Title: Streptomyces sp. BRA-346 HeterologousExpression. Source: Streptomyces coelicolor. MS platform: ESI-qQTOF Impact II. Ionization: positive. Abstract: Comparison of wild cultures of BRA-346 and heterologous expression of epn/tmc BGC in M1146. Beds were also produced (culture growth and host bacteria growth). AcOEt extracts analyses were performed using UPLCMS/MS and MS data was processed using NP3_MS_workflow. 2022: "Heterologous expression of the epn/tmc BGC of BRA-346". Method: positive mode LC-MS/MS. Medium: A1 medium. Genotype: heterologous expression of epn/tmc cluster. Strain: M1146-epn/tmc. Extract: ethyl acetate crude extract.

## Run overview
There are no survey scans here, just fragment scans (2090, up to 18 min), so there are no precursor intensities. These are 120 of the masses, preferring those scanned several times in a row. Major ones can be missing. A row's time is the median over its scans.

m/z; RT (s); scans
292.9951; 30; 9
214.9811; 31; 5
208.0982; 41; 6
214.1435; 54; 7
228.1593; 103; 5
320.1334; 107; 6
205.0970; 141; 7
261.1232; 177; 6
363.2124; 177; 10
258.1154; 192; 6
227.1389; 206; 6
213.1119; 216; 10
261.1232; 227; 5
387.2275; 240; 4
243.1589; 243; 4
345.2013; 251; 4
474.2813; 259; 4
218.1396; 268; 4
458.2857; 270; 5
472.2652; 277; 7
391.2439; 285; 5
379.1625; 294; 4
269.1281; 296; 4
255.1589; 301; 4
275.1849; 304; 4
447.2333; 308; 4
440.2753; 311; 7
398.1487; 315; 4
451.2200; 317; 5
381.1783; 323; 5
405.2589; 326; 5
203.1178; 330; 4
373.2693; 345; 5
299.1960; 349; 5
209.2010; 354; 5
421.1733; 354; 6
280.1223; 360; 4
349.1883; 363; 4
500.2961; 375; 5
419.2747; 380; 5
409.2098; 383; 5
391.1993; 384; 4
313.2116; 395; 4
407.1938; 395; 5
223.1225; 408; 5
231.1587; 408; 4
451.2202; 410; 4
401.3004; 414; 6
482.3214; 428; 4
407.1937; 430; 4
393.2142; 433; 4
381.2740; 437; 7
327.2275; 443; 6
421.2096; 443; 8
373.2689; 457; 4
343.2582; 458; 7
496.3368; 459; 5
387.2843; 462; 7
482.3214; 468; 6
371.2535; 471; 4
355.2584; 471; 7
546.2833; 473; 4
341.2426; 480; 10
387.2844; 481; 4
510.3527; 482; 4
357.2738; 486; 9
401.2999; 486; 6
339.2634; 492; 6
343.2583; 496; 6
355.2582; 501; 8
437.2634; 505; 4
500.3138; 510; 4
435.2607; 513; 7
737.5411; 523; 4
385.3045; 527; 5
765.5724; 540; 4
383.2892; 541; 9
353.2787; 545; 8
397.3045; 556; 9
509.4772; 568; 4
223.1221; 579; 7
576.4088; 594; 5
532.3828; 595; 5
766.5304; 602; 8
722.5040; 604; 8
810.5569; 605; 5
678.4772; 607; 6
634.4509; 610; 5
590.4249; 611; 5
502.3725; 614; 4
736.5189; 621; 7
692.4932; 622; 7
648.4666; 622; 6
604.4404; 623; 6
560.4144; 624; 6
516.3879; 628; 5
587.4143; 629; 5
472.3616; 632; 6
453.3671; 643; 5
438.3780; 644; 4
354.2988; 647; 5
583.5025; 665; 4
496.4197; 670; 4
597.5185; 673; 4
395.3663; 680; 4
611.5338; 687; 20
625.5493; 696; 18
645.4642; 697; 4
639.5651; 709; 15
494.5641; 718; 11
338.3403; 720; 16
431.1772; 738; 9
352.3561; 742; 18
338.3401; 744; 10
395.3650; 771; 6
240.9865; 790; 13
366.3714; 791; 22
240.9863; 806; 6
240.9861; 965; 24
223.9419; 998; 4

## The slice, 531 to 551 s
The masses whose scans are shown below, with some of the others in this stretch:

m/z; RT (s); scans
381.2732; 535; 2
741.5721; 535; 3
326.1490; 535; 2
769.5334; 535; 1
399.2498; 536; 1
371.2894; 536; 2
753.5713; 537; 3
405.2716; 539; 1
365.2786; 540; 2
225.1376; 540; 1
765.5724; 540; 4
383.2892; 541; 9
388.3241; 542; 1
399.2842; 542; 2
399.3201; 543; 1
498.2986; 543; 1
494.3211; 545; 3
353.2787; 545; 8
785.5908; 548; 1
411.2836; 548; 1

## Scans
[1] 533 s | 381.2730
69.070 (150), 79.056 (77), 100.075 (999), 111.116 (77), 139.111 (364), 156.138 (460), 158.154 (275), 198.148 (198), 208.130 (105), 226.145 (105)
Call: Ion formula probably C21H37N2O4+. Estimated probability 0.65.
Assigned peaks: m/z 226.145 C12H20NO3+; m/z 198.148 C11H20NO2+; m/z 158.154 C9H20NO+; m/z 156.138 C9H18NO+; m/z 139.111 C9H15O+; m/z 111.116 C8H15+; m/z 100.075 C5H10NO+; m/z 69.070 C5H9+

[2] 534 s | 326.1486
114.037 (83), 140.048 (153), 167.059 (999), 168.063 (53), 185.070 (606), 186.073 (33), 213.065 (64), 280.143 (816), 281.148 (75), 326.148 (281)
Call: Likely formula C18H19N3O3 ([M+H]+, ion C18H20N3O3+). Estimated probability 1.00.
Assigned peaks: m/z 326.148 C18H20N3O3+ (precursor); m/z 280.143 C17H18N3O+; m/z 213.065 C12H9N2O2+; m/z 185.070 C11H9N2O+; m/z 167.059 C11H7N2+; m/z 140.048 C10H6N+
Candidates for C18H19N3O3 [M+H]+, with the chance of each: CCC(C)C(NC(=O)c1cc2c(cn1)[nH]c1ccccc12)C(=O)O: 0.12; CCC(C)C(NC(=O)c1nccc2c1[nH]c1ccccc12)C(=O)O (in silico): 0.09; CC(C)CC(NC(=O)c1cc2c(cn1)[nH]c1ccccc12)C(=O)O: 0.05; other: 0.74

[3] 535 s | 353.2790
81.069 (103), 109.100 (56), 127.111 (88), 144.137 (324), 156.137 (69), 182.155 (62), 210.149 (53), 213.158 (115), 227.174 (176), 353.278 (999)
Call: Ion formula probably C20H37N2O3+. Estimated probability 0.53.
Assigned peaks: m/z 353.278 C20H37N2O3+ (precursor); m/z 227.174 C12H23N2O2+; m/z 213.158 C11H21N2O2+; m/z 210.149 C12H20NO2+; m/z 182.155 C11H20NO+; m/z 156.137 C9H18NO+; m/z 144.137 C8H18NO+; m/z 127.111 C8H15O+; m/z 109.100 C8H13+; m/z 81.069 C6H9+

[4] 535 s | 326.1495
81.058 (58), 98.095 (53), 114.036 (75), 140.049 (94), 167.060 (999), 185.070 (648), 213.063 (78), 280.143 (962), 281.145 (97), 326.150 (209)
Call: Likely formula C18H19N3O3 ([M+H]+, ion C18H20N3O3+). Estimated probability 0.99.
Assigned peaks: m/z 326.150 C18H20N3O3+ (precursor); m/z 280.143 C17H18N3O+; m/z 185.070 C11H9N2O+; m/z 167.060 C11H7N2+; m/z 140.049 C10H6N+; m/z 98.095 C6H12N+
Candidates for C18H19N3O3 [M+H]+, with the chance of each: CCC(C)C(NC(=O)c1cc2c(cn1)[nH]c1ccccc12)C(=O)O: 0.12; CCC(C)C(NC(=O)c1nccc2c1[nH]c1ccccc12)C(=O)O (in silico): 0.09; CC(C)CC(NC(=O)c1cc2c(cn1)[nH]c1ccccc12)C(=O)O: 0.05; other: 0.74

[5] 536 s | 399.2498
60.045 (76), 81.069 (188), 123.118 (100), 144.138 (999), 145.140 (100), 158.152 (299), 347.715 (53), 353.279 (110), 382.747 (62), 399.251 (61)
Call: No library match. Formula: undetermined. Low-mass fragments fit 123.118 C9H15+, 60.045 C2H6NO+.

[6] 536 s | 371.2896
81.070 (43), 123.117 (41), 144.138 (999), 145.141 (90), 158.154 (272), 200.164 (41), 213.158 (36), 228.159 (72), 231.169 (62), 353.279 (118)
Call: Composition C20H39N2O4+; not identified further. Estimated probability 0.98. Class: Carboxylic acids and derivatives.
Assigned peaks: m/z 353.279 C20H37N2O3+; m/z 231.169 C11H23N2O3+; m/z 228.159 C12H22NO3+; m/z 200.164 C11H22NO2+; m/z 158.154 C9H20NO+; m/z 144.138 C8H18NO+; m/z 123.117 C9H15+; m/z 81.070 C6H9+

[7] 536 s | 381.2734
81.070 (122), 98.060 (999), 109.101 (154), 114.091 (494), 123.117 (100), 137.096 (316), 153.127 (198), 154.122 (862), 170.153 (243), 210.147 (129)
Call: Ion formula probably C21H37N2O4+. Estimated probability 0.59.
Assigned peaks: m/z 210.147 C12H20NO2+; m/z 170.153 C10H20NO+; m/z 154.122 C9H16NO+; m/z 153.127 C10H17O+; m/z 137.096 C9H13O+; m/z 123.117 C9H15+; m/z 114.091 C6H12NO+; m/z 109.101 C8H13+; m/z 98.060 C5H8NO+; m/z 81.070 C6H9+

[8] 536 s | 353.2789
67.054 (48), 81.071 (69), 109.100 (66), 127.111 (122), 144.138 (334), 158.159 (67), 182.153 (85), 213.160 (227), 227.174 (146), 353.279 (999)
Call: Ion formula probably C20H37N2O3+. Estimated probability 0.53.
Assigned peaks: m/z 353.279 C20H37N2O3+ (precursor); m/z 227.174 C12H23N2O2+; m/z 213.160 C11H21N2O2+; m/z 182.153 C11H20NO+; m/z 144.138 C8H18NO+; m/z 127.111 C8H15O+; m/z 109.100 C8H13+; m/z 81.071 C6H9+; m/z 67.054 C5H7+

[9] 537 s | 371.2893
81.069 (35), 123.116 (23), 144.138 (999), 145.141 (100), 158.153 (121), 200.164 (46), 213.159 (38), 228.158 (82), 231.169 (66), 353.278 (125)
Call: Composition C20H39N2O4+; not identified further. Estimated probability 0.98. Class: Carboxylic acids and derivatives.
Assigned peaks: m/z 353.278 C20H37N2O3+; m/z 231.169 C11H23N2O3+; m/z 228.158 C12H22NO3+; m/z 200.164 C11H22NO2+; m/z 158.153 C9H20NO+; m/z 144.138 C8H18NO+

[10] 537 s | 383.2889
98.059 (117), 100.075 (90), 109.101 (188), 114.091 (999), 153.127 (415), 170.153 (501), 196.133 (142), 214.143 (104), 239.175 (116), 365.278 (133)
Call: Ion formula probably C21H39N2O4+. Estimated probability 0.90.
Assigned peaks: m/z 365.278 C21H37N2O3+; m/z 239.175 C13H23N2O2+; m/z 214.143 C11H20NO3+; m/z 196.133 C11H18NO2+; m/z 170.153 C10H20NO+; m/z 153.127 C10H17O+; m/z 114.091 C6H12NO+; m/z 109.101 C8H13+; m/z 100.075 C5H10NO+; m/z 98.059 C5H8NO+

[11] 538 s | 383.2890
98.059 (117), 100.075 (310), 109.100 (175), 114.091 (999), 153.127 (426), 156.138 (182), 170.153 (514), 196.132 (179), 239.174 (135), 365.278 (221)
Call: Ion formula probably C21H39N2O4+. Estimated probability 0.90.
Assigned peaks: m/z 365.278 C21H37N2O3+; m/z 239.174 C13H23N2O2+; m/z 196.132 C11H18NO2+; m/z 170.153 C10H20NO+; m/z 156.138 C9H18NO+; m/z 153.127 C10H17O+; m/z 114.091 C6H12NO+; m/z 109.100 C8H13+; m/z 100.075 C5H10NO+; m/z 98.059 C5H8NO+

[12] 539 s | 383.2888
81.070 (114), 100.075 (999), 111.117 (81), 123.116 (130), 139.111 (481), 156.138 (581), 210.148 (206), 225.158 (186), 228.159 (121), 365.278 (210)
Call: Composition C21H39N2O4+; not identified further. Estimated probability 0.99. Class: Carboxylic acids and derivatives.
Assigned peaks: m/z 365.278 C21H37N2O3+; m/z 228.159 C12H22NO3+; m/z 225.158 C12H21N2O2+; m/z 210.148 C12H20NO2+; m/z 156.138 C9H18NO+; m/z 139.111 C9H15O+; m/z 123.116 C9H15+; m/z 111.117 C8H15+; m/z 100.075 C5H10NO+; m/z 81.070 C6H9+

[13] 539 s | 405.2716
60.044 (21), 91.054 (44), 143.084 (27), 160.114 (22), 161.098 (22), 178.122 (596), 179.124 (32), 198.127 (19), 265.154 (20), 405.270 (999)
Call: Composition C21H38N2NaO4+; not identified further. Estimated probability 0.97. Class: Carboxylic acids and derivatives. Another ion of the same compound would help confirm this.
Assigned peaks: m/z 405.270 C21H38N2NaO4+ (precursor); m/z 178.122 C11H16NO+; m/z 91.054 C7H7+

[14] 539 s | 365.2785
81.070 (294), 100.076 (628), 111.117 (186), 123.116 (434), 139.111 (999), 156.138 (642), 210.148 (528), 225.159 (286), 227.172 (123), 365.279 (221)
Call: Ion formula probably C21H37N2O3+. May be an in-source fragment. Estimated probability 0.89.
Assigned peaks: m/z 365.279 C21H37N2O3+ (precursor); m/z 225.159 C12H21N2O2+; m/z 210.148 C12H20NO2+; m/z 156.138 C9H18NO+; m/z 139.111 C9H15O+; m/z 123.116 C9H15+; m/z 111.117 C8H15+; m/z 100.076 C5H10NO+; m/z 81.070 C6H9+

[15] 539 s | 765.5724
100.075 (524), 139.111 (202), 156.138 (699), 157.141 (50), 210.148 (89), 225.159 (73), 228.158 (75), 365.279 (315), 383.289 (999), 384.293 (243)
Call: Ion formula probably C42H77N4O8+. Another ion of the same compound would help confirm this. Estimated probability 0.79.
Assigned peaks: m/z 228.158 C12H22NO3+; m/z 225.159 C12H21N2O2+; m/z 210.148 C12H20NO2+; m/z 156.138 C9H18NO+; m/z 139.111 C9H15O+; m/z 100.075 C5H10NO+

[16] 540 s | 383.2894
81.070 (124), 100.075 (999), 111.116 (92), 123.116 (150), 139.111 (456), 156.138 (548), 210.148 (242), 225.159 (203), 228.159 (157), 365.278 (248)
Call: Composition C21H39N2O4+; not identified further. Estimated probability 0.99. Class: Carboxylic acids and derivatives.
Assigned peaks: m/z 365.278 C21H37N2O3+; m/z 228.159 C12H22NO3+; m/z 225.159 C12H21N2O2+; m/z 210.148 C12H20NO2+; m/z 156.138 C9H18NO+; m/z 139.111 C9H15O+; m/z 123.116 C9H15+; m/z 111.116 C8H15+; m/z 100.075 C5H10NO+; m/z 81.070 C6H9+

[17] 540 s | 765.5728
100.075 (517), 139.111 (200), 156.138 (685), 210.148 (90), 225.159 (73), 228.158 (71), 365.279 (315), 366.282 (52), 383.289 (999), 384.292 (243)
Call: Ion formula probably C42H77N4O8+. Another ion of the same compound would help confirm this. Estimated probability 0.80.
Assigned peaks: m/z 228.158 C12H22NO3+; m/z 225.159 C12H21N2O2+; m/z 210.148 C12H20NO2+; m/z 156.138 C9H18NO+; m/z 139.111 C9H15O+; m/z 100.075 C5H10NO+

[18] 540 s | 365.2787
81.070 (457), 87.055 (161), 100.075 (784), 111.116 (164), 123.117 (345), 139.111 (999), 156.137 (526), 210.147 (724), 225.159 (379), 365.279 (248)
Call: Ion formula probably C21H37N2O3+. May be an in-source fragment. Estimated probability 0.88.
Assigned peaks: m/z 365.279 C21H37N2O3+ (precursor); m/z 225.159 C12H21N2O2+; m/z 210.147 C12H20NO2+; m/z 156.137 C9H18NO+; m/z 139.111 C9H15O+; m/z 123.117 C9H15+; m/z 111.116 C8H15+; m/z 100.075 C5H10NO+; m/z 87.055 C3H7N2O+; m/z 81.070 C6H9+

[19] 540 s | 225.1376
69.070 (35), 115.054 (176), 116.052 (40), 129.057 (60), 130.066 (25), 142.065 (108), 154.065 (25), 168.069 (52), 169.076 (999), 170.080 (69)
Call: Likely formula C15H16N2 ([M+H]+, ion C15H17N2+). Estimated probability 0.71. Class: Indoles and derivatives.
Assigned peaks: m/z 169.076 C11H9N2+; m/z 142.065 C10H8N+; m/z 115.054 C9H7+
Candidates for C15H16N2 [M+H]+, with the chance of each: 3-cyanomethyl-6-prenylindole, CC(C)=CCc1ccc2c(CC#N)c[nH]c2c1: 0.18; 5-DMAIAN, CC(C)=CCc1ccc2[nH]cc(CC#N)c2c1: 0.11; other: 0.71

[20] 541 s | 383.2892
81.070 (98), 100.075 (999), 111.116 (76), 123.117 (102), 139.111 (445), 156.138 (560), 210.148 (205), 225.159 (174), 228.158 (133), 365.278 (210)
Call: Composition C21H39N2O4+; not identified further. Estimated probability 0.99. Class: Carboxylic acids and derivatives.
Assigned peaks: m/z 365.278 C21H37N2O3+; m/z 228.158 C12H22NO3+; m/z 225.159 C12H21N2O2+; m/z 210.148 C12H20NO2+; m/z 156.138 C9H18NO+; m/z 139.111 C9H15O+; m/z 123.117 C9H15+; m/z 111.116 C8H15+; m/z 100.075 C5H10NO+; m/z 81.070 C6H9+

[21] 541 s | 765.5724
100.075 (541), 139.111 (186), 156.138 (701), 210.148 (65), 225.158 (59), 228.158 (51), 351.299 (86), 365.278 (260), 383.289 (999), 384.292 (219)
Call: Ion formula probably C42H77N4O8+. Another ion of the same compound would help confirm this. Estimated probability 0.77.
Assigned peaks: m/z 228.158 C12H22NO3+; m/z 225.158 C12H21N2O2+; m/z 210.148 C12H20NO2+; m/z 156.138 C9H18NO+; m/z 139.111 C9H15O+; m/z 100.075 C5H10NO+

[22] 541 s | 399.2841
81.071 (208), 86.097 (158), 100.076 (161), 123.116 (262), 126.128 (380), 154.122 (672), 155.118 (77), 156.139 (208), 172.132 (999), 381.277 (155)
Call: Likely formula C21H38N2O5 ([M+H]+, ion C21H39N2O5+). Estimated probability 0.86.
Assigned peaks: m/z 381.277 C21H37N2O4+; m/z 172.132 C9H18NO2+; m/z 156.139 C9H18NO+; m/z 155.118 C8H15N2O+; m/z 154.122 C9H16NO+; m/z 126.128 C8H16N+; m/z 123.116 C9H15+; m/z 100.076 C5H10NO+; m/z 86.097 C5H12N+; m/z 81.071 C6H9+

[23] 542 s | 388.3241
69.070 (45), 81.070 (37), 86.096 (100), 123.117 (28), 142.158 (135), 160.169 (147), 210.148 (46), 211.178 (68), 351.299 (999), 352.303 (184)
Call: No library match. Formula: undetermined. Low-mass fragments fit 160.169 C9H22NO+, 142.158 C9H20N+, 86.096 C5H12N+.

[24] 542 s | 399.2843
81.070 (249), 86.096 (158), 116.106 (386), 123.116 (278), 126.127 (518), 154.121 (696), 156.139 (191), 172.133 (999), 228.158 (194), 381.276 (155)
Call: Likely formula C21H38N2O5 ([M+H]+, ion C21H39N2O5+). Estimated probability 0.84.
Assigned peaks: m/z 381.276 C21H37N2O4+; m/z 228.158 C12H22NO3+; m/z 172.133 C9H18NO2+; m/z 156.139 C9H18NO+; m/z 154.121 C9H16NO+; m/z 126.127 C8H16N+; m/z 123.116 C9H15+; m/z 116.106 C6H14NO+; m/z 86.096 C5H12N+; m/z 81.070 C6H9+

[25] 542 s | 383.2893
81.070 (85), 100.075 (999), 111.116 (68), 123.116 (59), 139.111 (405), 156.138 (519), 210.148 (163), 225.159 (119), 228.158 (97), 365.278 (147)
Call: Composition C21H39N2O4+; not identified further. Estimated probability 0.99. Class: Carboxylic acids and derivatives.
Assigned peaks: m/z 365.278 C21H37N2O3+; m/z 228.158 C12H22NO3+; m/z 225.159 C12H21N2O2+; m/z 210.148 C12H20NO2+; m/z 156.138 C9H18NO+; m/z 139.111 C9H15O+; m/z 123.116 C9H15+; m/z 111.116 C8H15+; m/z 100.075 C5H10NO+; m/z 81.070 C6H9+

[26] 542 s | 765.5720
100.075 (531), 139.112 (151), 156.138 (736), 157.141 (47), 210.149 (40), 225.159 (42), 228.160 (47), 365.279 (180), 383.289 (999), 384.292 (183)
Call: Likely formula C21H38N2O4 ([2M+H]+, ion C42H77N4O8+). Another ion of the same compound would help confirm this. Estimated probability 0.70.
Assigned peaks: m/z 365.279 C21H37N2O3+; m/z 228.160 C12H22NO3+; m/z 225.159 C12H21N2O2+; m/z 156.138 C9H18NO+; m/z 139.112 C9H15O+; m/z 100.075 C5H10NO+

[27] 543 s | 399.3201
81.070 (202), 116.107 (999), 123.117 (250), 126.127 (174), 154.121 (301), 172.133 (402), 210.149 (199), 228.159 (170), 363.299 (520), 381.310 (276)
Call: Likely formula C22H42N2O4 ([M+H]+, ion C22H43N2O4+). Estimated probability 0.83.
Assigned peaks: m/z 381.310 C22H41N2O3+; m/z 363.299 C22H39N2O2+; m/z 228.159 C12H22NO3+; m/z 210.149 C12H20NO2+; m/z 172.133 C9H18NO2+; m/z 154.121 C9H16NO+; m/z 126.127 C8H16N+; m/z 123.117 C9H15+; m/z 116.107 C6H14NO+; m/z 81.070 C6H9+

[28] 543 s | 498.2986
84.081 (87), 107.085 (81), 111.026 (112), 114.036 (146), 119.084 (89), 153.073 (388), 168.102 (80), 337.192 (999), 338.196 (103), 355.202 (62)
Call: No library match. Candidate ion formulas, none certain: C25H44N3O5S+ 0.18. Low-mass fragments fit 84.081 C5H10N+.

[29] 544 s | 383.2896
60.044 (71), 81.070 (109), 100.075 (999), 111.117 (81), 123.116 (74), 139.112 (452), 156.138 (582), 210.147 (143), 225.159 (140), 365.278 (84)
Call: Comes out with scan 26, and the two masses fit one molecule, C21H38N2O4, as [2M+H]+ there and [M+H]+ here. So this ion is probably C21H39N2O4+.
Assigned peaks: m/z 365.278 C21H37N2O3+; m/z 225.159 C12H21N2O2+; m/z 210.147 C12H20NO2+; m/z 156.138 C9H18NO+; m/z 139.112 C9H15O+; m/z 123.116 C9H15+; m/z 111.117 C8H15+; m/z 100.075 C5H10NO+; m/z 81.070 C6H9+; m/z 60.044 C2H6NO+

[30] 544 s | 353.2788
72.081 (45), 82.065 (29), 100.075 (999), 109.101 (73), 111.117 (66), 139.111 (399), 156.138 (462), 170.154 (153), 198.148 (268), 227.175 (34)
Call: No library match. Candidate ion formulas, none certain: C20H37N2O3+ 0.49. Low-mass fragments fit 111.117 C8H15+.

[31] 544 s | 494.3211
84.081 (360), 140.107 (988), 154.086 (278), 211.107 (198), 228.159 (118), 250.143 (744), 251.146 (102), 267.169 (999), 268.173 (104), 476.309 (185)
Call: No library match. Candidate ion formulas, none certain: C24H49NO7P+ 0.74; C26H44N3O6+ 0.25. The first would be C24H48NO7P as [M+H]+. Under C24H49NO7P+: fragment formulas: 476.309 C24H47NO6P+, 267.169 C12H28O4P+, 250.143 C14H20NO3+, 228.159 C12H22NO3+, 211.107 C8H20O4P+, 154.086 C8H12NO2+, 140.107 C8H14NO+, 84.081 C5H10N+. Neutral losses: H2O to 476.309.

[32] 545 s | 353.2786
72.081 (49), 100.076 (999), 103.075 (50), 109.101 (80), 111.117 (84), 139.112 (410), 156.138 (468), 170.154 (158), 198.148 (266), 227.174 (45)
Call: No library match. Candidate ion formulas, none certain: C20H37N2O3+ 0.60. The first would be C20H36N2O3 as [M+H]+. Under C20H37N2O3+: peaks explained: 227.174 C12H23N2O2+, 198.148 C11H20NO2+, 170.154 C10H20NO+, 156.138 C9H18NO+, 139.112 C9H15O+, 111.117 C8H15+, 109.101 C8H13+, 103.075 C5H11O2+, 100.076 C5H10NO+, 72.081 C4H10N+.

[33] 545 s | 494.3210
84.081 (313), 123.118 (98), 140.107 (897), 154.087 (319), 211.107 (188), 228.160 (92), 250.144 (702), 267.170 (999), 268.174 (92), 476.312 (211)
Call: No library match. Candidate ion formulas, none certain: C24H49NO7P+ 0.72; C26H44N3O6+ 0.25. The first would be C24H48NO7P as [M+H]+. Under C24H49NO7P+: peaks explained: 476.312 C24H47NO6P+, 267.170 C12H28O4P+, 250.144 C14H20NO3+, 228.160 C12H22NO3+, 211.107 C8H20O4P+, 154.087 C8H12NO2+, 140.107 C8H14NO+, 123.118 C9H15+, 84.081 C5H10N+. Neutral losses: H2O to 476.312.

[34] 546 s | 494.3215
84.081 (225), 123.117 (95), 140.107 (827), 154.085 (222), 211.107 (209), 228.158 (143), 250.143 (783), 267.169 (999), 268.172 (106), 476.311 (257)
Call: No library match. Candidate ion formulas, none certain: C24H49NO7P+ 0.70; C26H44N3O6+ 0.29. The first would be C24H48NO7P as [M+H]+. Under C24H49NO7P+: fragments: 476.311 C24H47NO6P+, 267.169 C12H28O4P+, 250.143 C14H20NO3+, 228.158 C12H22NO3+, 154.085 C8H12NO2+, 140.107 C8H14NO+, 123.117 C9H15+, 84.081 C5H10N+. Neutral losses: H2O to 476.311.

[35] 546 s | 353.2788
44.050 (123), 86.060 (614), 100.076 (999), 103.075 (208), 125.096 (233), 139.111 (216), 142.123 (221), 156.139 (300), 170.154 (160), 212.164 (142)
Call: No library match. Candidate ion formulas, none certain: C20H37N2O3+ 0.83. The first would be C20H36N2O3 as [M+H]+. Under C20H37N2O3+: peaks explained: 212.164 C12H22NO2+, 170.154 C10H20NO+, 156.139 C9H18NO+, 142.123 C8H16NO+, 139.111 C9H15O+, 125.096 C8H13O+, 103.075 C5H11O2+, 100.076 C5H10NO+, 86.060 C4H8NO+, 44.050 C2H6N+.

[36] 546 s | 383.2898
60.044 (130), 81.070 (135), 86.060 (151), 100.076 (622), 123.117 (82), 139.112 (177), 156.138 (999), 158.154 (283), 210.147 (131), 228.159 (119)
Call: Comes out with scan 26, and together they fit one molecule, C21H38N2O4, as [2M+H]+ there and [M+H]+ here. That would make the ion C21H39N2O4+.
Assigned peaks: m/z 228.159 C12H22NO3+; m/z 210.147 C12H20NO2+; m/z 158.154 C9H20NO+; m/z 156.138 C9H18NO+; m/z 139.112 C9H15O+; m/z 123.117 C9H15+; m/z 100.076 C5H10NO+; m/z 86.060 C4H8NO+; m/z 81.070 C6H9+; m/z 60.044 C2H6NO+

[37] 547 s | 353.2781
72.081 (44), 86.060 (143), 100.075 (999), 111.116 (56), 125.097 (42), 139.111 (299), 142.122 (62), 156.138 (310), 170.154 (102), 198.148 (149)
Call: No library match. Candidate ion formulas, none certain: C20H37N2O3+ 0.48. Low-mass fragments fit 111.116 C8H15+, 86.060 C4H8NO+.

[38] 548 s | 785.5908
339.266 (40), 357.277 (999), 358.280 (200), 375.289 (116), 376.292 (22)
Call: Composition C48H81O8+; not identified further. Estimated probability 0.99. Class: Steroids and steroid derivatives.
Assigned peaks: m/z 375.289 C24H39O3+; m/z 357.277 C24H37O2+; m/z 339.266 C24H35O+

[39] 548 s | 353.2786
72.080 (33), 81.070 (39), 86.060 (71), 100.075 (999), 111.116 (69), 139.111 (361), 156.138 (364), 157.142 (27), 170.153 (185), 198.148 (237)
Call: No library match. Candidate ion formulas, none certain: C20H37N2O3+ 0.62. The first would be C20H36N2O3 as [M+H]+. Under C20H37N2O3+: assigned ions: 198.148 C11H20NO2+, 170.153 C10H20NO+, 156.138 C9H18NO+, 139.111 C9H15O+, 111.116 C8H15+, 100.075 C5H10NO+, 86.060 C4H8NO+.

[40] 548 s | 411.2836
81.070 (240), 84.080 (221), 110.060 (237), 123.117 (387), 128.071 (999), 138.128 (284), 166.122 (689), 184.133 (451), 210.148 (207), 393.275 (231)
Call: Ion formula probably C22H39N2O5+. Estimated probability 0.61.
Assigned peaks: m/z 393.275 C22H37N2O4+; m/z 210.148 C12H20NO2+; m/z 184.133 C10H18NO2+; m/z 166.122 C10H16NO+; m/z 138.128 C9H16N+; m/z 128.071 C6H10NO2+; m/z 123.117 C9H15+; m/z 110.060 C6H8NO+; m/z 84.080 C5H10N+; m/z 81.070 C6H9+

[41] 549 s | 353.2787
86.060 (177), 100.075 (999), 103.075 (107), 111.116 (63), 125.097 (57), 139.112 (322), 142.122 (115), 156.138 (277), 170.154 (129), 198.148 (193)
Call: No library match. Candidate ion formulas, none certain: C20H37N2O3+ 0.62. The first would be C20H36N2O3 as [M+H]+. Under C20H37N2O3+: fragments: 198.148 C11H20NO2+, 170.154 C10H20NO+, 156.138 C9H18NO+, 142.122 C8H16NO+, 139.112 C9H15O+, 125.097 C8H13O+, 111.116 C8H15+, 103.075 C5H11O2+, 100.075 C5H10NO+, 86.060 C4H8NO+.

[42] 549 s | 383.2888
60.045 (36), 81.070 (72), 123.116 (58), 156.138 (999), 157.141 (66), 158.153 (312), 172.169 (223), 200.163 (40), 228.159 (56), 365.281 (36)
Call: Comes out with scan 26, and the two masses fit one molecule, C21H38N2O4, as [2M+H]+ there and [M+H]+ here. That would make the ion C21H39N2O4+.
Assigned peaks: m/z 228.159 C12H22NO3+; m/z 172.169 C10H22NO+; m/z 158.153 C9H20NO+; m/z 156.138 C9H18NO+; m/z 123.116 C9H15+; m/z 81.070 C6H9+

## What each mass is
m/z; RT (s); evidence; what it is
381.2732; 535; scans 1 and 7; tentatively C21H37N2O4+
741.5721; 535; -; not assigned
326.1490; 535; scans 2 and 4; probably C18H19N3O3 [M+H]+
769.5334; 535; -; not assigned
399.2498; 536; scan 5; not assigned
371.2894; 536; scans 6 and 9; C20H39N2O4+
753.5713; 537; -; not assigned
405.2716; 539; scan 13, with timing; probably [M+Na]+ of the molecule that gives 765.5724 (C21H38N2O4)
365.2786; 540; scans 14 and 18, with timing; probably [M+H-H2O]+ of the molecule that gives 765.5724 (C21H38N2O4)
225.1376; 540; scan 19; probably C15H16N2 [M+H]+
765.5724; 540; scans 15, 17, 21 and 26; probably C21H38N2O4 [2M+H]+
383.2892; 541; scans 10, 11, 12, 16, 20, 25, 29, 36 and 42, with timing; probably [M+H]+ of the molecule that gives 765.5724 (C21H38N2O4)
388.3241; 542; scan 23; not assigned
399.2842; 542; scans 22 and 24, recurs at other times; probably C21H38N2O5 [M+H]+ (perhaps background, or a peak's tail)
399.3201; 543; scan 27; probably C22H42N2O4 [M+H]+
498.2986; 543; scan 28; not assigned
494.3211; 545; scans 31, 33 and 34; not assigned
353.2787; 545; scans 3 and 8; tentatively C20H37N2O3+
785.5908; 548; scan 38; C48H81O8+
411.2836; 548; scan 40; tentatively C22H39N2O5+

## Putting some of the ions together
- At 540 s, 4 masses probably come from one molecule, C21H38N2O4: 765.5724 [2M+H]+, 383.2892 [M+H]+, 405.2716 [M+Na]+ and 365.2786 [M+H-H2O]+.